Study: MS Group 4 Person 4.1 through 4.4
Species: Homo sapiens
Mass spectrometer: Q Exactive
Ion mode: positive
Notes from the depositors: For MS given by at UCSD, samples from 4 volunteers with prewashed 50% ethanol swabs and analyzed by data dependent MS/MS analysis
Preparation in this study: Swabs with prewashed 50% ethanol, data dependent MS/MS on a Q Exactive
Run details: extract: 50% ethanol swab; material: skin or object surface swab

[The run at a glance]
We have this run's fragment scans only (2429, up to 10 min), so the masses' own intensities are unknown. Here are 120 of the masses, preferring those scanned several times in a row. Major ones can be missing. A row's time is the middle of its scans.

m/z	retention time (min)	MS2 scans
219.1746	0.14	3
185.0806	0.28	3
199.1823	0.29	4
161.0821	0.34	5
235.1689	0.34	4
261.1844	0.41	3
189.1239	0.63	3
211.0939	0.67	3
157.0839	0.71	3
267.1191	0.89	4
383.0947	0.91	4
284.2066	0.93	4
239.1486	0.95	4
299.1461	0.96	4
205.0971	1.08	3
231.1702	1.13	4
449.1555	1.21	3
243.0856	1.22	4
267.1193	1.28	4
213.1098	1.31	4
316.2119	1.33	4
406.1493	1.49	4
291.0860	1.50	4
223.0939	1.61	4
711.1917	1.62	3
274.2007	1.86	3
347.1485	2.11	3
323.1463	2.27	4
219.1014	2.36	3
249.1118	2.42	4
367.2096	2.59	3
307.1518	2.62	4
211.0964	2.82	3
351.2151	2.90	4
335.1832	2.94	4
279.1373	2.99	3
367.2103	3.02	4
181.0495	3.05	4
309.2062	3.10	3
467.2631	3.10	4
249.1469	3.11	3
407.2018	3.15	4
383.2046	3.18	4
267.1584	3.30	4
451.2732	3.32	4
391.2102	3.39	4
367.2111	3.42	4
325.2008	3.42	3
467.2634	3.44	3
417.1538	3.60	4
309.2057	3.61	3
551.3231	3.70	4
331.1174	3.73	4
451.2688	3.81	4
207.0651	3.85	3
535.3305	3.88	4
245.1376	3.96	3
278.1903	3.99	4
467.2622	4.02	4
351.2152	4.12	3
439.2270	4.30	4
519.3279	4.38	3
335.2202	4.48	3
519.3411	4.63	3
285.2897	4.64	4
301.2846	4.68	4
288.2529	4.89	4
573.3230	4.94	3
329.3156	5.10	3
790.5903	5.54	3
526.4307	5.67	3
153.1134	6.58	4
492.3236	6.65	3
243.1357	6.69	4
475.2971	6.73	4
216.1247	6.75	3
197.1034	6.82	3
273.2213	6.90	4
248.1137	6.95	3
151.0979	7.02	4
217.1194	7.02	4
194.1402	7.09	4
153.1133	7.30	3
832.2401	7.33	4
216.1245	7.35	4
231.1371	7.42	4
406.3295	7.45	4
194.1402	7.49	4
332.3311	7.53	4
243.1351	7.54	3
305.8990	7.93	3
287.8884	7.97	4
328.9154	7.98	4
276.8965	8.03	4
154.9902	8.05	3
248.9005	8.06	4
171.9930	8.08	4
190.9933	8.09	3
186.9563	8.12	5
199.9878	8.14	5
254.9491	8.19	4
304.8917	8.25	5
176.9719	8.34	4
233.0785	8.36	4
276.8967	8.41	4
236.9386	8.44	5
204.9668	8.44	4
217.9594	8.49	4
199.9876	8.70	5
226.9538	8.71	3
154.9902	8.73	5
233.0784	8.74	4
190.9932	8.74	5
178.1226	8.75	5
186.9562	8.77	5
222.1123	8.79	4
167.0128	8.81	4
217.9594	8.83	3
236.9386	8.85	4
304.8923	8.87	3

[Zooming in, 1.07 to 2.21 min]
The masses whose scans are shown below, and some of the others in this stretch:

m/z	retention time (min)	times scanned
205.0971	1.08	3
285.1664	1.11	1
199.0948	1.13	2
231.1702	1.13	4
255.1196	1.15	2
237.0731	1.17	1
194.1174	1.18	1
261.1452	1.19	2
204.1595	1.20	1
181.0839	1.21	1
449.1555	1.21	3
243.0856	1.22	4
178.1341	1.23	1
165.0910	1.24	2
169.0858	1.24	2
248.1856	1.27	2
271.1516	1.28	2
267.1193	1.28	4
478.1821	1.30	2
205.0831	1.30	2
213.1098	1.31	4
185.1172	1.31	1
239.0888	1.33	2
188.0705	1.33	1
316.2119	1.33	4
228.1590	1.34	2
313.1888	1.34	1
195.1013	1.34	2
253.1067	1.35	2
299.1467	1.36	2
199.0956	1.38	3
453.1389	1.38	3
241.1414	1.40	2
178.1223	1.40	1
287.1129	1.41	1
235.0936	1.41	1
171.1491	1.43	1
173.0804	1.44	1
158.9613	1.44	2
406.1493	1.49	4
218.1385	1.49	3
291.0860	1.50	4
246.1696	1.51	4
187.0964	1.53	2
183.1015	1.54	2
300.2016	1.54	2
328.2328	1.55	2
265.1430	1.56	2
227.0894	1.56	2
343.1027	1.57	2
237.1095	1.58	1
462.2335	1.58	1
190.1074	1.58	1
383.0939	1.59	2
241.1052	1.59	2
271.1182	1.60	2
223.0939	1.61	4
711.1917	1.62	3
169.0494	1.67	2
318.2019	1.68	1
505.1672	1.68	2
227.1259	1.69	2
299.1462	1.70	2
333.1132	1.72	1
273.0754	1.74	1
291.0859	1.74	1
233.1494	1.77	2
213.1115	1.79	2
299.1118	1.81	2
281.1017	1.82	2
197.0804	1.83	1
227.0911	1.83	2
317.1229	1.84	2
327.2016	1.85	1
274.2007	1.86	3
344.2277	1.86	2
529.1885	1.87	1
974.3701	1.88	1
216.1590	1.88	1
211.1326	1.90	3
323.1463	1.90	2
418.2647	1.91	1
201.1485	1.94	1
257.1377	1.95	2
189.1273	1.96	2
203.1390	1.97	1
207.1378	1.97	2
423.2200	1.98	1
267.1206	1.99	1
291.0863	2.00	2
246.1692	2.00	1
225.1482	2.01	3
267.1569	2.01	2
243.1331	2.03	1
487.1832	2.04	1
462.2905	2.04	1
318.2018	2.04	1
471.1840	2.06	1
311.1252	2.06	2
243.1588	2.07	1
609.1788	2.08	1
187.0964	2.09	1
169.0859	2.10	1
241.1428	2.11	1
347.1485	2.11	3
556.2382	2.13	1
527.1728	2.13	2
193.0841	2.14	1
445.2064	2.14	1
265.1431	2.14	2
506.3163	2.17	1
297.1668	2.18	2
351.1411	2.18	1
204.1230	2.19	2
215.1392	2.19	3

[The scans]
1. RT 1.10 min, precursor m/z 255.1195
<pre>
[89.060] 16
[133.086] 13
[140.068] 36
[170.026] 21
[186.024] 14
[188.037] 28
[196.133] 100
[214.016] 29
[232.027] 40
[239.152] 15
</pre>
Fragments with one fitting formula: 133.086 C6H13O3+, 89.060 C4H9O2+.

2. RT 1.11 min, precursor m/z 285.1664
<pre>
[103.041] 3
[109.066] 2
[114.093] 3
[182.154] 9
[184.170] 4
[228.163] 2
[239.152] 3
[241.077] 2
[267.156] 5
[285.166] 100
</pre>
Mass differences fit H2O to 267.156.

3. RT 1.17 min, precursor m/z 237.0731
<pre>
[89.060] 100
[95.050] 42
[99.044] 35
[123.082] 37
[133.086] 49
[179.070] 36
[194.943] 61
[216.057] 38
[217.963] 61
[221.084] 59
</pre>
Composition C10H14NaO5+; not identified further. Another ion of the same compound would help confirm this. Some main peaks are unassigned, so the spectrum may be mixed.

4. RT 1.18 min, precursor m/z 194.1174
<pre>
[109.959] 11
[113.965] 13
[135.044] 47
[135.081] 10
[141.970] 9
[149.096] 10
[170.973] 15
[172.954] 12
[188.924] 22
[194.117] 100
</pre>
Composition C11H16NO2+; not identified further.

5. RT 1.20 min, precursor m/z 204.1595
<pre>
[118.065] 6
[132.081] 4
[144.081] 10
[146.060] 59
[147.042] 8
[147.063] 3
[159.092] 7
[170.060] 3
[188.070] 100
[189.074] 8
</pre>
Ion formula probably C10H22NO3+. This spectrum alone may not be enough to confirm it. Some main peaks are unassigned, so the spectrum may be mixed.

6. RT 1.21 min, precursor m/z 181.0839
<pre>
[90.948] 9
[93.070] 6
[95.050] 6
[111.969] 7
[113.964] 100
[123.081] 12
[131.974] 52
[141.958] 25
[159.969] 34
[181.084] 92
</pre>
Reads as inorganic or metal-containing ion.

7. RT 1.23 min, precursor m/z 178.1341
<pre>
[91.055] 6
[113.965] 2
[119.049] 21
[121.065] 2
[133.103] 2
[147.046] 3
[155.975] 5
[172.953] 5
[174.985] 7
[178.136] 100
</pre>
Fragments with one fitting formula: 121.065 C8H9O+, 91.055 C7H7+.

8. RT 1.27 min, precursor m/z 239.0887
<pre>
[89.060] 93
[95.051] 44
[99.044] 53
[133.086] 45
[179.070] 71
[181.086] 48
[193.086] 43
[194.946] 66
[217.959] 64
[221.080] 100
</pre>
Fragments with one fitting formula: 133.086 C6H13O3+, 99.044 C5H7O2+, 89.060 C4H9O2+.

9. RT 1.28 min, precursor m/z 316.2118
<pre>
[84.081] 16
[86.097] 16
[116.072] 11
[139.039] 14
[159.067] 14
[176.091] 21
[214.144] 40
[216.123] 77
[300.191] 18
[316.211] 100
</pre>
Ion formula probably C16H30NO5+.
Peak assignments:
316.211 C16H30NO5+ precursor
216.123 C10H18NO4+
214.144 C11H20NO3+
176.091 C7H14NO4+
139.039 C7H7O3+
86.097 C5H12N+
84.081 C5H10N+
Candidates for C16H29NO5 [M+H]+, with the chance of each:
COC(=O)CCC(=O)OCCN1C(C)(C)CC(O)CC1(C)C: 0.18
C=C(CC(=O)OC)OOCCN1C(C)(C)CC(O)CC1(C)C: 0.07
CC1(C)CC(O)CC(C)(C)N1CCOC(=O)CCCC(=O)O (in silico): 0.04
none of these: 0.71

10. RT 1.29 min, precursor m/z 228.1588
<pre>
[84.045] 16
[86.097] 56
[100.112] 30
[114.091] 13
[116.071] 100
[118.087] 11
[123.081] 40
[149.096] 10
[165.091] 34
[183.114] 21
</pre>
Ion C12H22NO3+, likely [M+H]+ of C12H21NO3; structure open.
Peak assignments:
165.091 C10H13O2+
149.096 C10H13O+
123.081 C8H11O+
118.087 C5H12NO2+
116.071 C5H10NO2+
114.091 C6H12NO+
100.112 C6H14N+
86.097 C5H12N+
84.045 C4H6NO+

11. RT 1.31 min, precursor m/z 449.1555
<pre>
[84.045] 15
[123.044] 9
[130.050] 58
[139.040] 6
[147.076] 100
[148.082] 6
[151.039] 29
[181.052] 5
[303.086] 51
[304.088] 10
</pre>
Ion C21H25N2O9+, likely [M+H]+ of C21H24N2O9; structure open.
Peak assignments:
303.086 C16H15O6+
151.039 C8H7O3+
147.076 C5H11N2O3+
130.050 C5H8NO3+
123.044 C7H7O2+
84.045 C4H6NO+
Candidates for C21H24N2O9 [M+H]+, with the chance of each:
NC(=O)CCC(NCc1c(O)cc(O)c2c1OC(c1ccc(O)c(O)c1)C(O)C2)C(=O)O (in silico): 0.15
none of these: 0.85

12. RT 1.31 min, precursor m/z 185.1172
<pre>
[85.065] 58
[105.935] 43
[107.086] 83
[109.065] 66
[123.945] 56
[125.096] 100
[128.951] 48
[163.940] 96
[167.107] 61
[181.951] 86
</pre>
Ion C10H17O3+, likely [M+H]+ of C10H16O3; structure open.

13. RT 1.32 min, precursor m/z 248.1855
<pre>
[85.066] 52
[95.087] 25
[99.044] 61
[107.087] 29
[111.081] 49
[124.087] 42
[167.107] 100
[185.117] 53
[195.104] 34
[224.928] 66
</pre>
Ion formula probably C12H26NO4+.

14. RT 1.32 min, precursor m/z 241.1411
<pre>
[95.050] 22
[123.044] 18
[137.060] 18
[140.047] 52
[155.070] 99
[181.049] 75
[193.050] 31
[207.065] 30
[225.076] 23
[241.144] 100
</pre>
No confident match or formula.

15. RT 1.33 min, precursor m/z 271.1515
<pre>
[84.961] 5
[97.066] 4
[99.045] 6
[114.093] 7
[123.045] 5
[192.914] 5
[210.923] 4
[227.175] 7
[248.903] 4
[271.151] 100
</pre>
Unknown.

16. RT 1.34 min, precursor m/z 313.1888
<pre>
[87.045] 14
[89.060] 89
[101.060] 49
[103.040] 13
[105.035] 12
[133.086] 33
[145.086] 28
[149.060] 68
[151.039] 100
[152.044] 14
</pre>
Fragments with one fitting formula: 133.086 C6H13O3+, 101.060 C5H9O2+, 89.060 C4H9O2+.

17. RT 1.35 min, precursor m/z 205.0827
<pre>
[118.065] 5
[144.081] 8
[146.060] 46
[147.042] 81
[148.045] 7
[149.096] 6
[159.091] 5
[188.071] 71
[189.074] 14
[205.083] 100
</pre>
Ion formula probably C10H14NaO3+.

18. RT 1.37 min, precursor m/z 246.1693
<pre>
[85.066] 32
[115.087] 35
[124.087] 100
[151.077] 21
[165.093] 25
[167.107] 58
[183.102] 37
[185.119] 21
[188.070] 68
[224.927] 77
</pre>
Composition C12H24NO4+; not identified further. A better scan would help confirm this. Some main peaks are unassigned, so the spectrum may be mixed.

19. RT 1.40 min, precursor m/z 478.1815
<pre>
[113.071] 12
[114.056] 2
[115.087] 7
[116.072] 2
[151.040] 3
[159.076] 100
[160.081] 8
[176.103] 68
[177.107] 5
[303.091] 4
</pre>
Fragments with one fitting formula: 159.076 C6H11N2O3+, 115.087 C5H11N2O+, 113.071 C5H9N2O+.

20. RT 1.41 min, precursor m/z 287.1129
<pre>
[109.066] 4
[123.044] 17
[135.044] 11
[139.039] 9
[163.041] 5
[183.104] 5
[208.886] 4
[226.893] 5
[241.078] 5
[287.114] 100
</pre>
Ion formula probably C13H19O7+. A better scan would help confirm this.

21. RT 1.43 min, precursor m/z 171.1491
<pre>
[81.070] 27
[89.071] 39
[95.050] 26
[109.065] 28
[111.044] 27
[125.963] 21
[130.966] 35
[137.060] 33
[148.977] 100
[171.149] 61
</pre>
Ion formula probably C9H19N2O+. Some main peaks are unassigned, so the spectrum may be mixed.

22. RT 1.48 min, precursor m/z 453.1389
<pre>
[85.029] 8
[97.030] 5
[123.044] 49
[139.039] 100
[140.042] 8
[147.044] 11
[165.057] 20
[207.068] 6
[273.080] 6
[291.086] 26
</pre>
[M+H]+ of C21H24O11; a weak lead is Catechin 7-O-glucopyranoside, OCC1OC(Oc2cc(O)c3c(c2)OC(c2ccc(O)c(O)c2)C(O)C3)C(O)C(O)C1O or something close to it. Class: Flavonoids.
Peak assignments:
291.086 C15H15O6+
147.044 C9H7O2+
139.039 C7H7O3+
123.044 C7H7O2+
85.029 C4H5O2+

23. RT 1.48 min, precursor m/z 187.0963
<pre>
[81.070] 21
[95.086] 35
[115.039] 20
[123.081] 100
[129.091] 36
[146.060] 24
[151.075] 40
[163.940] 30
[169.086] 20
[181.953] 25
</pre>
Ion C9H15O4+, likely [M+H]+ of C9H14O4; structure open.
Peak assignments:
169.086 C9H13O3+ (H2O lost)
151.075 C9H11O2+ (2 H2O lost)
129.091 C7H13O2+ (C2H2O2 lost)
123.081 C8H11O+ (CH2O2 + H2O lost)
115.039 C5H7O3+ (C4H8O lost)
95.086 C7H11+ (C2H4O4 lost)
81.070 C6H9+

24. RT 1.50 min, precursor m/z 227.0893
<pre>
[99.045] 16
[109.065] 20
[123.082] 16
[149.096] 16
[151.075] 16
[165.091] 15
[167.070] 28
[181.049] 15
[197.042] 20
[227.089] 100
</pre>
Fragments with one fitting formula: 149.096 C10H13O+, 99.045 C5H7O2+.

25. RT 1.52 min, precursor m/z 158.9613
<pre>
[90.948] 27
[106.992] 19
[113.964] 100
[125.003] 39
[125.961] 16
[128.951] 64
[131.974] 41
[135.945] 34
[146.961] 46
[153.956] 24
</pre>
Reads as salt cluster ion.

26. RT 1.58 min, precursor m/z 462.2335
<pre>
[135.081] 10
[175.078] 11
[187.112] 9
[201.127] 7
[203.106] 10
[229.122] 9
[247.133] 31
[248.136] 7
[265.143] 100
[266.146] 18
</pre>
Ion C21H36NO10+, likely [M+NH4]+ of C21H32O10; structure open. Class: Prenol lipids.
Peak assignments:
265.143 C15H21O4+
247.133 C15H19O3+
229.122 C15H17O2+
203.106 C13H15O2+
201.127 C14H17O+
187.112 C13H15O+
135.081 C9H11O+
Candidates for C21H32O10 [M+NH4]+, with the chance of each:
dihydrophaseic acid 4-O-glucoside, CC(C=CC1(O)C2(C)COC1(C)CC(OC1OC(CO)C(O)C(O)C1O)C2)=CC(=O)O: 0.28
CC1C2(OC3OC(CO)C(O)C(O)C3O)CC34CC(=O)OC3(CC(O)C4C)C1(C)CO2: 0.05
none of these: 0.67

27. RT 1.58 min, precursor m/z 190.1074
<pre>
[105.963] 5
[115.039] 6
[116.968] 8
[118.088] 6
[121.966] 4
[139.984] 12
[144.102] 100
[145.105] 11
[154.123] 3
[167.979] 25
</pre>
Composition C8H16NO4+; not identified further. Class: Carboxylic acids and derivatives.
Peak assignments:
144.102 C7H14NO2+ (CH2O2 lost)
115.039 C5H7O3+ (C3H9NO lost)

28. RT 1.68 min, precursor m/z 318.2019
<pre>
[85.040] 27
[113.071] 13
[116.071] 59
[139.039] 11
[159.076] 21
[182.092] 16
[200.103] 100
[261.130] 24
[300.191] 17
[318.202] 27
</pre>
Ion formula probably C14H28N3O5+.
Peak assignments:
318.202 C14H28N3O5+ precursor
300.191 C14H26N3O4+ (H2O lost)
200.103 C8H14N3O3+
159.076 C6H11N2O3+
139.039 C7H7O3+
116.071 C5H10NO2+
113.071 C5H9N2O+
85.040 C3H5N2O+

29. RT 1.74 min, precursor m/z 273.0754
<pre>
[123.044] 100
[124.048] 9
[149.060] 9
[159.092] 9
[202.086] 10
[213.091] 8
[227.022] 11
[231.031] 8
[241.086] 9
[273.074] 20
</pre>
Composition C15H13O5+; not identified further.
Peak assignments:
273.074 C15H13O5+ precursor
149.060 C9H9O2+
123.044 C7H7O2+

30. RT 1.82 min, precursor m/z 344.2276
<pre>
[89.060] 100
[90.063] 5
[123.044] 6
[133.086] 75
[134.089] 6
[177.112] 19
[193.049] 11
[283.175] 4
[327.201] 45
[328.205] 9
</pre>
C14H30O8, seen as [M+NH4]+; assigned to heptaethylene glycol, OCCOCCOCCOCCOCCOCCOCCO. Class: Organooxygen compounds.
Peak assignments:
327.201 C14H31O8+ (NH3 lost)
283.175 C12H27O7+ (C2H7NO lost)
177.112 C8H17O4+
133.086 C6H13O3+
123.044 C7H7O2+
89.060 C4H9O2+
Candidates for C14H30O8 [M+NH4]+, with the chance of each:
heptaethylene glycol, OCCOCCOCCOCCOCCOCCOCCO: 0.95
none of these: 0.05

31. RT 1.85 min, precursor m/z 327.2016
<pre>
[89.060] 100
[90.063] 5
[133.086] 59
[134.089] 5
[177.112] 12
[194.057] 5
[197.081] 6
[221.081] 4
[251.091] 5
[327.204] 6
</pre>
Elutes with scan 30, and the two masses fit one molecule, C14H30O8, as [M+NH4]+ there and [M+H]+ here. That would make the ion C14H31O8+.
Peak assignments:
327.204 C14H31O8+ precursor
177.112 C8H17O4+
133.086 C6H13O3+
89.060 C4H9O2+

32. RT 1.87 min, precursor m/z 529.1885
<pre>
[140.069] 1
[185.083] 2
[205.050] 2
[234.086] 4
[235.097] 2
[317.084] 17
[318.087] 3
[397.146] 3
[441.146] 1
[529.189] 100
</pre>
Ion C22H34NaO13+, likely [M+Na]+ of C22H34O13; structure open.
Peak assignments:
529.189 C22H34NaO13+ precursor
397.146 C17H26NaO9+
317.084 C11H18NaO9+
235.097 C13H15O4+
234.086 C11H15NaO4+•
205.050 C11H9O4+

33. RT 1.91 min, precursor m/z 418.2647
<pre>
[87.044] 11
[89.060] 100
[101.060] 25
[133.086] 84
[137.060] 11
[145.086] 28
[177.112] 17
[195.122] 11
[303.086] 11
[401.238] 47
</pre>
Ion C17H40NO10+, likely [M+NH4]+ of C17H36O10; structure open. Class: Glycerolipids.
Peak assignments:
401.238 C17H37O10+ (NH3 lost)
195.122 C8H19O5+
177.112 C8H17O4+
145.086 C7H13O3+
137.060 C8H9O2+
133.086 C6H13O3+
101.060 C5H9O2+
89.060 C4H9O2+
87.044 C4H7O2+
Candidates for C17H36O10 [M+NH4]+, with the chance of each:
OCCOCCOCCOCCOCCOCC(O)COCCOCCO (in silico): 0.08
OCCOCCOCCOCCOCC(O)COCCOCCOCCO (in silico): 0.07
none of these: 0.85

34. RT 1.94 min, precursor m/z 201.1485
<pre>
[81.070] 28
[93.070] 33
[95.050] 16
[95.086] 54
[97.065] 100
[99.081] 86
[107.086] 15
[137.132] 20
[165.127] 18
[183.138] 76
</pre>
Ion C11H21O3+, likely [M+H]+ of C11H20O3; structure open.
Peak assignments:
183.138 C11H19O2+ (H2O lost)
165.127 C11H17O+ (2 H2O lost)
137.132 C10H17+ (CH2O2 + H2O lost)
107.086 C8H11+
99.081 C6H11O+
97.065 C6H9O+
95.086 C7H11+
95.050 C6H7O+
93.070 C7H9+
81.070 C6H9+

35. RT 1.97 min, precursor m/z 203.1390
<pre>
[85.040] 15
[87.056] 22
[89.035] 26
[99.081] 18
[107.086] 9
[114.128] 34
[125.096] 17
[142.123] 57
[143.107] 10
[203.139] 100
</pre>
Composition C9H19N2O3+; not identified further.
Peak assignments:
203.139 C9H19N2O3+ precursor
143.107 C8H15O2+ (CH4N2O lost)
142.123 C8H16NO+ (CH3NO2 lost)
125.096 C8H13O+ (CH6N2O2 lost)
114.128 C7H16N+ (C2H3NO3 lost)
107.086 C8H11+
99.081 C6H11O+
89.035 C2H5N2O2+
87.056 C3H7N2O+
85.040 C3H5N2O+

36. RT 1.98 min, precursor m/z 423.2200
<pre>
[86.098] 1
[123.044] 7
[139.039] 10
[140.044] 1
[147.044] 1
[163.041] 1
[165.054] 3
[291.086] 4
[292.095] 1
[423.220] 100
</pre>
Elutes with scan 33, and the two masses fit one molecule, C17H36O10, as [M+NH4]+ there and [M+Na]+ here. The ion is then C17H36NaO10+.
Peak assignments:
423.220 C17H36NaO10+ precursor
165.054 C9H9O3+
147.044 C9H7O2+
139.039 C7H7O3+
123.044 C7H7O2+

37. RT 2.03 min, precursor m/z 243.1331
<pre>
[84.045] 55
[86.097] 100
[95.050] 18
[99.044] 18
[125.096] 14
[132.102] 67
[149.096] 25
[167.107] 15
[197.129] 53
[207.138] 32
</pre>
Ion C11H19N2O4+, likely [M+H]+ of C11H18N2O4; structure open. Class: Carboxylic acids and derivatives.
Peak assignments:
197.129 C10H17N2O2+ (CH2O2 lost)
167.107 C10H15O2+ (CH4N2O2 lost)
149.096 C10H13O+ (CH6N2O3 lost)
132.102 C6H14NO2+
125.096 C8H13O+
99.044 C5H7O2+
95.050 C6H7O+
86.097 C5H12N+
84.045 C4H6NO+
Candidates for C11H18N2O4 [M+H]+, with the chance of each:
Pyroglutamylleucine, CC(C)CC(NC(=O)C1CCC(=O)N1)C(=O)O: 0.13
CC(C)CC1NC(=O)C(CCC(=O)O)NC1=O: 0.03
none of these: 0.84

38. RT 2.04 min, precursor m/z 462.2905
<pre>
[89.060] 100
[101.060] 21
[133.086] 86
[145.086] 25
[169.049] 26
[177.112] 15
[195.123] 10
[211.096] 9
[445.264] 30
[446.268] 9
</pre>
Ion C19H44NO11+, likely [M+NH4]+ of C19H40O11; structure open. Class: Glycerolipids.
Peak assignments:
445.264 C19H41O11+ (NH3 lost)
211.096 C11H15O4+
195.123 C8H19O5+
177.112 C8H17O4+
169.049 C8H9O4+
145.086 C7H13O3+
133.086 C6H13O3+
101.060 C5H9O2+
89.060 C4H9O2+

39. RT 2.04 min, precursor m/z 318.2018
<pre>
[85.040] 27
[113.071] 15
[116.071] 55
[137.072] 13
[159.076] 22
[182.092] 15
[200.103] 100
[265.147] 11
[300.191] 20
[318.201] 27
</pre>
Formula only (level 4): C14H27N3O5, [M+H]+.
Peak assignments:
318.201 C14H28N3O5+ precursor
300.191 C14H26N3O4+ (H2O lost)
200.103 C8H14N3O3+
159.076 C6H11N2O3+
116.071 C5H10NO2+
113.071 C5H9N2O+
85.040 C3H5N2O+

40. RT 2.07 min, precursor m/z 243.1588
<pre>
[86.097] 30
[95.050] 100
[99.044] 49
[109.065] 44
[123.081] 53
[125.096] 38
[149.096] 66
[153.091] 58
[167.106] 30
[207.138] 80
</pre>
Best formula C13H22O4 as [M+H]+; not identified further.
Peak assignments:
207.138 C13H19O2+ (2 H2O lost)
167.106 C10H15O2+ (C3H8O2 lost)
153.091 C9H13O2+ (C4H10O2 lost)
149.096 C10H13O+
125.096 C8H13O+
123.081 C8H11O+
109.065 C7H9O+
99.044 C5H7O2+
95.050 C6H7O+

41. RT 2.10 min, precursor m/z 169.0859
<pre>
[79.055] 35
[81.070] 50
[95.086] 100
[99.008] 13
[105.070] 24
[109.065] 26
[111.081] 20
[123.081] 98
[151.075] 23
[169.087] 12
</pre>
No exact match. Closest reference: Terrein, CCCC1CC(=O)C(=O)C1=O ([M+H]+ 155.0703), shifted by +14.0157 (+CH2). Formula C9H12O3, [M+H]+. The scaffold is a hypothesis.
Peak assignments:
169.087 C9H13O3+ precursor
151.075 C9H11O2+ (H2O lost)
123.081 C8H11O+ (CH2O2 lost)
111.081 C7H11O+ (C2H2O2 lost)
109.065 C7H9O+ (C2H4O2 lost)
105.070 C8H9+ (CH2O2 + H2O lost)
99.008 C4H3O3+ (C5H10 lost)
95.086 C7H11+ (C2H2O3 lost)
81.070 C6H9+ (C3H4O3 lost)
79.055 C6H7+ (C3H6O3 lost)

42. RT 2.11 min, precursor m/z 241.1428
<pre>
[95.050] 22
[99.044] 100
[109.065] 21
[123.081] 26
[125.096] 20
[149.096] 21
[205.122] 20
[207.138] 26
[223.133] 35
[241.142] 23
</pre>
Ion C13H21O4+, likely [M+H]+ of C13H20O4; structure open.
Peak assignments:
241.142 C13H21O4+ precursor
223.133 C13H19O3+ (H2O lost)
205.122 C13H17O2+ (2 H2O lost)
149.096 C10H13O+ (C3H8O3 lost)
125.096 C8H13O+
123.081 C8H11O+
109.065 C7H9O+
99.044 C5H7O2+
95.050 C6H7O+

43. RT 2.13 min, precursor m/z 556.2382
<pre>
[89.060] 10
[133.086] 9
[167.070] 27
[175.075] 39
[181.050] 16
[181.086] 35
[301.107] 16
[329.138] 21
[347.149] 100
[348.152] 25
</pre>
Ion C26H38NO12+, likely [M+NH4]+ of C26H34O12; structure open. Class: 2-arylbenzofuran flavonoids.
Peak assignments:
347.149 C19H23O6+
329.138 C19H21O5+
301.107 C17H17O5+
181.086 C10H13O3+
181.050 C9H9O4+
175.075 C11H11O2+
167.070 C9H11O3+
133.086 C6H13O3+
89.060 C4H9O2+

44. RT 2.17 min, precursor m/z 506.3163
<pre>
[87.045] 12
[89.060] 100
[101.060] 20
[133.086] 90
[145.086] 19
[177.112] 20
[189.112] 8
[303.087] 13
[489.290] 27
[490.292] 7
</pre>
Ion C21H48NO12+, likely [M+NH4]+ of C21H44O12; structure open.
Peak assignments:
489.290 C21H45O12+ (NH3 lost)
189.112 C9H17O4+
177.112 C8H17O4+
145.086 C7H13O3+
133.086 C6H13O3+
101.060 C5H9O2+
89.060 C4H9O2+
87.045 C4H7O2+
Candidates for C21H44O12 [M+NH4]+, with the chance of each:
OCCOCCOCCOCCOCCOCC(O)COCCOCCOCCOCCO (in silico): 0.06
OCCOCCOCCOCCOCCOCCOCC(O)COCCOCCOCCO (in silico): 0.06
none of these: 0.88

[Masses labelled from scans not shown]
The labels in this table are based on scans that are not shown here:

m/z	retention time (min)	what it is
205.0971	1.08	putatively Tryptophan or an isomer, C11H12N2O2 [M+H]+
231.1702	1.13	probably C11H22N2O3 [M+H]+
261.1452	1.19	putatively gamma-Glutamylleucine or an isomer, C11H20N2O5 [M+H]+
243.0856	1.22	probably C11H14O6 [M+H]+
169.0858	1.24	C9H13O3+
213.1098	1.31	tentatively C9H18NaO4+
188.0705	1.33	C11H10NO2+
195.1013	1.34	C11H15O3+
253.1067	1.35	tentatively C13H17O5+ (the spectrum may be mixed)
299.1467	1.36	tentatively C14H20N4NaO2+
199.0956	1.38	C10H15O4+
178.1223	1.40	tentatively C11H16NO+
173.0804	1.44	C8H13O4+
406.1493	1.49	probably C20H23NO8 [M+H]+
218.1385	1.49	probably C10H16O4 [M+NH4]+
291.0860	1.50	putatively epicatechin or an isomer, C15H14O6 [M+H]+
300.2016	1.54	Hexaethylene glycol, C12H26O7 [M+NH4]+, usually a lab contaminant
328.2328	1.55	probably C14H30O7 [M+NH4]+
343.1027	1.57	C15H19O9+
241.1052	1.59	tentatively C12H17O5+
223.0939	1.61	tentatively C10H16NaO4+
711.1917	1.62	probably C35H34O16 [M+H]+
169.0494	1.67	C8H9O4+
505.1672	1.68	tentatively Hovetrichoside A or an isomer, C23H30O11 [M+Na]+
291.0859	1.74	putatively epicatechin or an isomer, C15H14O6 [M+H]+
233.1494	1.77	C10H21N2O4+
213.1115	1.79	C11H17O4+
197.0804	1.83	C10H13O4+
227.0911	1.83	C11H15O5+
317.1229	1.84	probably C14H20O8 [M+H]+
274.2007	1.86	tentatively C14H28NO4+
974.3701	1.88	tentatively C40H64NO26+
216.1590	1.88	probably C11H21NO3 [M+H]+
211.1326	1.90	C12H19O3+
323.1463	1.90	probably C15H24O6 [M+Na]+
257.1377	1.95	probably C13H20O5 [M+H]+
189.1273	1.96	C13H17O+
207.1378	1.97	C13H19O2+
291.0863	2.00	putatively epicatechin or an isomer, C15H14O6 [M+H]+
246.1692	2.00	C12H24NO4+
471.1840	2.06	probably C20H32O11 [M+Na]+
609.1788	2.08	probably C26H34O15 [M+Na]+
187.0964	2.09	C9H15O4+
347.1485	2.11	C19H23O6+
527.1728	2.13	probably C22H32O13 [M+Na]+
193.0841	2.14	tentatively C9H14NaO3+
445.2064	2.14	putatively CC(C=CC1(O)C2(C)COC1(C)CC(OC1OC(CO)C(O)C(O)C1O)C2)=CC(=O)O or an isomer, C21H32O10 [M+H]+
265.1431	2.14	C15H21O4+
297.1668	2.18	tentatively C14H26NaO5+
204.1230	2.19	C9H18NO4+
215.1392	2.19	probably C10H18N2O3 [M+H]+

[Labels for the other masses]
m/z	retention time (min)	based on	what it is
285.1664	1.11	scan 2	no label
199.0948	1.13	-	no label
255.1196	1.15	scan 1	no label
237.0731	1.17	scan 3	probably C10H14NaO5+ (the spectrum may be mixed)
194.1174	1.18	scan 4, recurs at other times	probably C11H16NO2+ (perhaps background, or a peak's tail)
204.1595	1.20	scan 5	tentatively C10H22NO3+ (the spectrum may be mixed)
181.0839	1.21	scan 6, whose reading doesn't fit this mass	no label
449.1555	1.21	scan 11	probably C21H24N2O9 [M+H]+
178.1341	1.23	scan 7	no label
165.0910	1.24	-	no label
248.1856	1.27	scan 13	tentatively C12H26NO4+
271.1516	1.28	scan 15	no label
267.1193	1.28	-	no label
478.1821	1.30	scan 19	no label
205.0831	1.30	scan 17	tentatively C10H14NaO3+
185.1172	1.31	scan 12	probably C10H16O3 [M+H]+
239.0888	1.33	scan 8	no label
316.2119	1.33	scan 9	tentatively C16H30NO5+
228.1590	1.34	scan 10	probably C12H21NO3 [M+H]+
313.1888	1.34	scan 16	no label
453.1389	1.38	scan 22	tentatively Catechin 7-O-glucopyranoside or an isomer, C21H24O11 [M+H]+
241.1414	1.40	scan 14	no label
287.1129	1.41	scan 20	tentatively C13H19O7+
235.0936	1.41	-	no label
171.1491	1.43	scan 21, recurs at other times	tentatively C9H19N2O+ (the spectrum may be mixed) (perhaps background, or a peak's tail)
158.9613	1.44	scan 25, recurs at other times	probably a salt cluster ion (perhaps background, or a peak's tail)
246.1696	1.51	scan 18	probably C12H24NO4+ (the spectrum may be mixed)
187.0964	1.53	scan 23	probably C9H14O4 [M+H]+
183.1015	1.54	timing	probably [M+H-H2O]+ of the molecule that gives 218.1385 (C10H16O4)
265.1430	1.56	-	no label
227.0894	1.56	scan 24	no label
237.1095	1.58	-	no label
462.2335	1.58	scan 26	probably C21H32O10 [M+NH4]+
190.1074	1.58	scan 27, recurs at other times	C8H16NO4+ (perhaps background, or a peak's tail)
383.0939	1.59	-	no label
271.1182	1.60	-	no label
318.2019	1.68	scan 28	tentatively C14H28N3O5+
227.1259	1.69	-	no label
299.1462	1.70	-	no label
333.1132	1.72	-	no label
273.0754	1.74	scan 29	C15H13O5+
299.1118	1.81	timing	probably [M+H-H2O]+ of the molecule that gives 317.1229 (C14H20O8)
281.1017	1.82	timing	probably [M+H-2H2O]+ of the molecule that gives 317.1229 (C14H20O8)
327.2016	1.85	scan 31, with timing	probably [M+H]+ of the molecule that gives 344.2277 (heptaethylene glycol), usually a lab contaminant
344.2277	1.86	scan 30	heptaethylene glycol, C14H30O8 [M+NH4]+, usually a lab contaminant
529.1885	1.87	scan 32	probably C22H34O13 [M+Na]+
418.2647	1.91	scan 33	probably C17H36O10 [M+NH4]+
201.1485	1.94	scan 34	probably C11H20O3 [M+H]+
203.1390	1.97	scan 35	C9H19N2O3+
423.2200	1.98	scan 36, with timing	probably [M+Na]+ of the molecule that gives 418.2647 (C17H36O10)
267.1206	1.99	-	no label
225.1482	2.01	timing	probably [M+H-H2O]+ of the molecule that gives 243.1588 (C13H22O4)
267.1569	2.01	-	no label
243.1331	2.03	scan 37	probably C11H18N2O4 [M+H]+
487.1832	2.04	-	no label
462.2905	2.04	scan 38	probably C19H40O11 [M+NH4]+
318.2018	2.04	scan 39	probably C14H27N3O5 [M+H]+
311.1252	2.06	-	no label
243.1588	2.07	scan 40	probably C13H22O4 [M+H]+
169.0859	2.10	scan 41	probably C9H12O3 [M+H]+
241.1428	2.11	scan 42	probably C13H20O4 [M+H]+
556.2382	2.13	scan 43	probably C26H34O12 [M+NH4]+
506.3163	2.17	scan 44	probably C21H44O12 [M+NH4]+
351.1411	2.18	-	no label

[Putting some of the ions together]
- At 1.49 min, 2 masses probably come from one molecule, C10H16O4: 218.1385 [M+NH4]+ and 183.1015 [M+H-H2O]+.
- At 1.84 min, 3 masses probably come from one molecule, C14H20O8: 317.1229 [M+H]+, 299.1118 [M+H-H2O]+ and 281.1017 [M+H-2H2O]+.
- At 1.86 min, 2 masses probably come from one molecule, heptaethylene glycol (C14H30O8), usually a lab contaminant: 344.2277 [M+NH4]+ and 327.2016 [M+H]+.
- At 1.91 min, 2 masses probably come from one molecule, C17H36O10: 418.2647 [M+NH4]+ and 423.2200 [M+Na]+.
- At 2.07 min, 2 masses probably come from one molecule, C13H22O4: 243.1588 [M+H]+ and 225.1482 [M+H-H2O]+.